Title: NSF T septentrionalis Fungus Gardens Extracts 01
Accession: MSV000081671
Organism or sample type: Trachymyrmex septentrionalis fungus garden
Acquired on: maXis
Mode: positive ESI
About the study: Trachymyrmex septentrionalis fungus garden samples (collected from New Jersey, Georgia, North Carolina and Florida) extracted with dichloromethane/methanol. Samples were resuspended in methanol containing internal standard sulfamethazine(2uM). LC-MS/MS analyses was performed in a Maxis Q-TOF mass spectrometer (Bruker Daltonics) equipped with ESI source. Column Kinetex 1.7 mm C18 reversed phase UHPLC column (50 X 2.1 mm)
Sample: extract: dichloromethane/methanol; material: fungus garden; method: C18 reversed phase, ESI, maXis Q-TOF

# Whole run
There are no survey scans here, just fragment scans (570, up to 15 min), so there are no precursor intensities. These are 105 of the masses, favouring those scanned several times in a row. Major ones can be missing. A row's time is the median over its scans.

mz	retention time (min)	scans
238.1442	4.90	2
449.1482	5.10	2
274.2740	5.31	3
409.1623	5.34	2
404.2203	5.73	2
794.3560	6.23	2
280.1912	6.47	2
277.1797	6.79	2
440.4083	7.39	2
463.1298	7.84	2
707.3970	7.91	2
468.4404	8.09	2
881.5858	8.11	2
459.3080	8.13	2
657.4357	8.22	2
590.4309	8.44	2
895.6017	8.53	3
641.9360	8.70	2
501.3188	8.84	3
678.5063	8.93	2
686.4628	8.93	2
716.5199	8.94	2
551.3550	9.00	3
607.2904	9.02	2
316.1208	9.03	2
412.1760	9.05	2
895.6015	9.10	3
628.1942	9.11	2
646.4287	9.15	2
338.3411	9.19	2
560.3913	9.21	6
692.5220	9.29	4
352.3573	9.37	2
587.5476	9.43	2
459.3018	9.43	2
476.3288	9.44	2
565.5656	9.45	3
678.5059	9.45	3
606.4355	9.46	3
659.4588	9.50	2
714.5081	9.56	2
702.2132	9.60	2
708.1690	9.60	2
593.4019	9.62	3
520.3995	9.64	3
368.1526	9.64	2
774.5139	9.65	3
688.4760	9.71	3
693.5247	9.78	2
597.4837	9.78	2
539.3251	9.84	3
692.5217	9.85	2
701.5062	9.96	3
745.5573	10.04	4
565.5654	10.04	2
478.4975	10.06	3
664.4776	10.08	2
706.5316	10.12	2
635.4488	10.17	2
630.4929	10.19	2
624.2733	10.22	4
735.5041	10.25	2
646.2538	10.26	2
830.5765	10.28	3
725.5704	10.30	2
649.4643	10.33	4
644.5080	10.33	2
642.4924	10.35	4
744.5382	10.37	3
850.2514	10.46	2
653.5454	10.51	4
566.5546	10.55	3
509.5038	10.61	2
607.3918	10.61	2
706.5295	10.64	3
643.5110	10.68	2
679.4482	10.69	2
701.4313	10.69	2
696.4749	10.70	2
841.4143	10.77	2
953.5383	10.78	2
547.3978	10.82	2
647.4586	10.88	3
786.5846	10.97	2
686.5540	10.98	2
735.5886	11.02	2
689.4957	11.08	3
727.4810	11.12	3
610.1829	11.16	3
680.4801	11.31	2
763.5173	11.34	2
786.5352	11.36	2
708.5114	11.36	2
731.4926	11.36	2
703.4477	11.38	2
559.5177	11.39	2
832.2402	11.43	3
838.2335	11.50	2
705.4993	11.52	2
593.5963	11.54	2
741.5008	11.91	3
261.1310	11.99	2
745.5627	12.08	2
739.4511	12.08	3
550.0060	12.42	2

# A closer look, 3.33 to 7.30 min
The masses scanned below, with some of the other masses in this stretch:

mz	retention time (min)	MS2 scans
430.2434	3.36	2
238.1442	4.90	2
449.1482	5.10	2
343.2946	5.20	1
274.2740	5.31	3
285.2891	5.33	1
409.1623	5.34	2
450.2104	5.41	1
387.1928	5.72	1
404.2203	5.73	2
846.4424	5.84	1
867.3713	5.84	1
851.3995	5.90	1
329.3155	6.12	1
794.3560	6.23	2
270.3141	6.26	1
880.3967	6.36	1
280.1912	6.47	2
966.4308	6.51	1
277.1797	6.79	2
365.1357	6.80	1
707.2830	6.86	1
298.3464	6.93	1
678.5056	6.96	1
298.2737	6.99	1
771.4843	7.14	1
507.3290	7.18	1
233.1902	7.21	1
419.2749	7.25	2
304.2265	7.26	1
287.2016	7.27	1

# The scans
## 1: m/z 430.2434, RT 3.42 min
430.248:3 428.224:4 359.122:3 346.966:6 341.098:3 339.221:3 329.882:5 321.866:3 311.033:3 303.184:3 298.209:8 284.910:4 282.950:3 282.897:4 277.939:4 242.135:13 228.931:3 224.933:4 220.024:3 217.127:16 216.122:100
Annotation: [M+H]+ of C21H35NO8; best candidate, uncertain: COC(=O)CCC(=O)OCCN1C(C)(C)CC(OC(=O)CCC(=O)OC)CC1(C)C. Class: Carboxylic acids and derivatives. This scan alone may not settle the call.
Chance of each structure for C21H35NO8 [M+H]+:
COC(=O)CCC(=O)OCCN1C(C)(C)CC(OC(=O)CCC(=O)OC)CC1(C)C: 0.63
other: 0.37
Assigned peaks:
216.122: C10H18NO4+
430.248: C21H36NO8+ (precursor)

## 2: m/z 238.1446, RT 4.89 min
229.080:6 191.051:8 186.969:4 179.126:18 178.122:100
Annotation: Likely formula C13H19NO3 ([M+H]+, ion C13H20NO3+). This scan alone may not settle the call.
Assigned peaks:
178.122: C11H16NO+ (C2H4O2 lost)

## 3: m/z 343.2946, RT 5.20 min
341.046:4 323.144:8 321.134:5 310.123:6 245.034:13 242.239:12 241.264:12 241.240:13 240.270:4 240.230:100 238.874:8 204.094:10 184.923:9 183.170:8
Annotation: The ion is C19H39N2O3+. This scan alone may not settle the call.

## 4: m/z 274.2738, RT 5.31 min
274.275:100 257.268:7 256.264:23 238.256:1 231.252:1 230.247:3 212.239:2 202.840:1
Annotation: Likely formula C16H35NO2 ([M+H]+, ion C16H36NO2+). This scan alone may not settle the call.
Chance of each structure for C16H35NO2 [M+H]+:
Lauryldiethanolamine, CCCCCCCCCCCCN(CCO)CCO: 0.16
other: 0.84
Assigned peaks:
230.247: C14H32NO+ (C2H4O lost)
256.264: C16H34NO+ (H2O lost)
274.275: C16H36NO2+ (precursor)

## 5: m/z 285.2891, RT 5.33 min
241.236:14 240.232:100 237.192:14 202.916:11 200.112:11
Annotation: Likely formula C17H36N2O ([M+H]+, ion C17H37N2O+).
Chance of each structure for C17H36N2O [M+H]+:
N-[3-(Dimethylamino)propyl]dodecanamide, CCCCCCCCCCCC(=O)NCCCN(C)C: 0.31
N-[2-(dimethylamino)ethyl]tridecanamide, CCCCCCCCCCCCC(=O)NCCN(C)C: 0.13
N-[3-(ethylamino)propyl]dodecanamide, CCCCCCCCCCCC(=O)NCCCNCC: 0.04
other: 0.52
Assigned peaks:
240.232: C15H30NO+ (C2H7N lost)

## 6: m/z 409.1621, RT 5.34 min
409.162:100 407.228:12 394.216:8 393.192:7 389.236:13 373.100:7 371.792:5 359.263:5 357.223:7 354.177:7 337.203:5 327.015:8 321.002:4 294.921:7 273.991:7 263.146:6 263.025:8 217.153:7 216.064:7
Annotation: Ion formula probably C22H26NaO6+. This scan alone may not settle the call.

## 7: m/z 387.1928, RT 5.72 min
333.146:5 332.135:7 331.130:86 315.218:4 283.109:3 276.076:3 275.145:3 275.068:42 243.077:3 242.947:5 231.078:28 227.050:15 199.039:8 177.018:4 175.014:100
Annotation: Ion formula probably C21H27N2O5+. This scan alone may not settle the call.
Assigned peaks:
199.039: C12H7O3+ (C9H20N2O2 lost)
331.130: C17H19N2O5+ (C4H8 lost)
333.146: C17H21N2O5+ (C4H6 lost)

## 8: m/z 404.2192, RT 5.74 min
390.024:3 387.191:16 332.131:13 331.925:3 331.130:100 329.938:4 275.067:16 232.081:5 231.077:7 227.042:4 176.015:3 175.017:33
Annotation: Likely metal adduct ion.

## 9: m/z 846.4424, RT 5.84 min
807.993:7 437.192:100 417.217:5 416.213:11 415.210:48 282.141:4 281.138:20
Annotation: Ion formula probably C48H64NO12+. This ion alone may not settle the call.

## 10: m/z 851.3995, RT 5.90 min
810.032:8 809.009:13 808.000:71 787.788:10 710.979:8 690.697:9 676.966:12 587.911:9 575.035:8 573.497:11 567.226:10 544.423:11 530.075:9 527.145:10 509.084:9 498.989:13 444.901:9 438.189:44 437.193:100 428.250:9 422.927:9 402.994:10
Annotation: Ion formula probably C48H60NaO12+. This scan alone may not settle the call.
Assigned peaks:
437.193: C24H30NaO6+
438.189: C22H30O9+•
509.084: C27H18NaO9+

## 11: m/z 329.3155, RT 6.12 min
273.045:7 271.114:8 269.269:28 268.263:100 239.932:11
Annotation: The ion is C19H41N2O2+.
Chance of each structure for C19H40N2O2 [M+H]+:
N,N-dimethyl-3-(tetradecanoylamino)propan-1-amine oxide, CCCCCCCCCCCCCC(=O)NCCC[N+](C)(C)[O-]: 0.18
other: 0.82
Assigned peaks:
268.263: C17H34NO+ (C2H7NO lost)

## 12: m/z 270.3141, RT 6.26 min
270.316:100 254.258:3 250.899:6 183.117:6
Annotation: Ion formula probably C18H40N+. This scan alone may not settle the call.

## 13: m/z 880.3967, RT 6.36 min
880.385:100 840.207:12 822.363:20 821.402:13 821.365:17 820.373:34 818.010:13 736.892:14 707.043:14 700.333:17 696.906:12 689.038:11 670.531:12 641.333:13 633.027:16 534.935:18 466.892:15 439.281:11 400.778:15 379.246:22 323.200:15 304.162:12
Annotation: Losses from the precursor: C2H4O2 to 820.373, C6H12O6 to 700.333.

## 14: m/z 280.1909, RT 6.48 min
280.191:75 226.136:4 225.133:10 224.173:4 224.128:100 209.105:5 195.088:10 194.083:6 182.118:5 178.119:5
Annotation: Likely formula C16H25NO3 ([M+H]+, ion C16H26NO3+). This scan alone may not settle the call.
Assigned peaks:
182.118: C10H16NO2+ (C6H10O lost)
224.128: C12H18NO3+ (C4H8 lost)
280.191: C16H26NO3+ (precursor)

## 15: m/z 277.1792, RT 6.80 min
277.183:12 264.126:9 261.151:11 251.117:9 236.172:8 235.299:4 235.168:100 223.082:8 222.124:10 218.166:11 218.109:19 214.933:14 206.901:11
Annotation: Ion formula probably C17H25O3+.
Assigned peaks:
218.166: C15H22O+•
235.168: C15H23O2+ (C2H2O lost)
277.183: C17H25O3+ (precursor)

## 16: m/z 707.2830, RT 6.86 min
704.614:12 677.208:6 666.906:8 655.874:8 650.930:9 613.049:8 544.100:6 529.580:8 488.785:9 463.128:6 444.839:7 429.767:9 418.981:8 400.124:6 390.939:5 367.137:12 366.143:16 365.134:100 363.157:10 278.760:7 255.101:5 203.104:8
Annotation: Ion formula probably C40H44NaO10+.
Assigned peaks:
203.104: C11H16NaO2+
255.101: C16H15O3+
365.134: C20H22NaO5+
366.143: C20H23NaO5+•

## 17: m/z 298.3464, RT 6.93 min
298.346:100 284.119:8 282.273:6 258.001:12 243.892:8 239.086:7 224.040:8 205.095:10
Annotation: Ion formula probably C20H44N+.

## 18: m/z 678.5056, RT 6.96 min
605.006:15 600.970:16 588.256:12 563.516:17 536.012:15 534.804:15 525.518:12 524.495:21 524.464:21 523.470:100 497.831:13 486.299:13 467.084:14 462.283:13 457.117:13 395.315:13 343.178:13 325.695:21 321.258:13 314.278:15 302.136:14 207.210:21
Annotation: Ion formula probably C36H73NO8P+.

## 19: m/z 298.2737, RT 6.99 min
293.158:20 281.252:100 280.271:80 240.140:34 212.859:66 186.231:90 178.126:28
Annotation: Ion formula probably C18H36NO2+.

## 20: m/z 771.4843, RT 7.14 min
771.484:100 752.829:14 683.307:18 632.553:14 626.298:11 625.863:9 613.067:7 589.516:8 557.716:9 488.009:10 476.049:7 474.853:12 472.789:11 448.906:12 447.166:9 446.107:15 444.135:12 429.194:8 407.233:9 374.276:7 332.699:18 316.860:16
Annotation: Ion formula probably C39H72NaO13+. This ion alone may not settle the call. Some main peaks are unassigned, so the spectrum may be mixed.

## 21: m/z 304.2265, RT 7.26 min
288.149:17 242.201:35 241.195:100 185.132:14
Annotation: The ion is C19H30NO2+.
Assigned peaks:
185.132: C14H17+ (C5H13NO2 lost)
241.195: C18H25+ (CH5NO2 lost)

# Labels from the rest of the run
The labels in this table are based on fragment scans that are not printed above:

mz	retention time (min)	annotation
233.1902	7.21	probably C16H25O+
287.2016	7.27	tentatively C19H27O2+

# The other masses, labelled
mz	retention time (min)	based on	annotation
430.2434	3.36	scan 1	tentatively COC(=O)CCC(=O)OCCN1C(C)(C)CC(OC(=O)CCC(=O)OC)CC1(C)C, C21H35NO8 [M+H]+, usually a lab contaminant
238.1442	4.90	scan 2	probably C13H19NO3 [M+H]+
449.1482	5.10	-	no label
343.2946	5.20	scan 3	probably C19H39N2O3+
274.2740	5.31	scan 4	probably C16H35NO2 [M+H]+
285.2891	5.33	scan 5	probably C17H36N2O [M+H]+
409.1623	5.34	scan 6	tentatively C22H26NaO6+
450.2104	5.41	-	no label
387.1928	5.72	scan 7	tentatively C21H27N2O5+
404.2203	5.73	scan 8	probably a metal adduct ion
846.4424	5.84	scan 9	tentatively C48H64NO12+
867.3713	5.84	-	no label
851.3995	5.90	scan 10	tentatively C48H60NaO12+
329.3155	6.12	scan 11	C19H41N2O2+
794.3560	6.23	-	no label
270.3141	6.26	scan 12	tentatively C18H40N+
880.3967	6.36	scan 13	no label
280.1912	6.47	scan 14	probably C16H25NO3 [M+H]+
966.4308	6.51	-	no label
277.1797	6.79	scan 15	tentatively C17H25O3+
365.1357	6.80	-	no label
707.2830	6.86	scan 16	tentatively C40H44NaO10+
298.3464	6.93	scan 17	tentatively C20H44N+
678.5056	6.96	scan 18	tentatively C36H73NO8P+
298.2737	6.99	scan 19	tentatively C18H36NO2+
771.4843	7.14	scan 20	tentatively C39H72NaO13+ (the spectrum may be mixed)
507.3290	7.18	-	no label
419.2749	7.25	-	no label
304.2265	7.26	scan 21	C19H30NO2+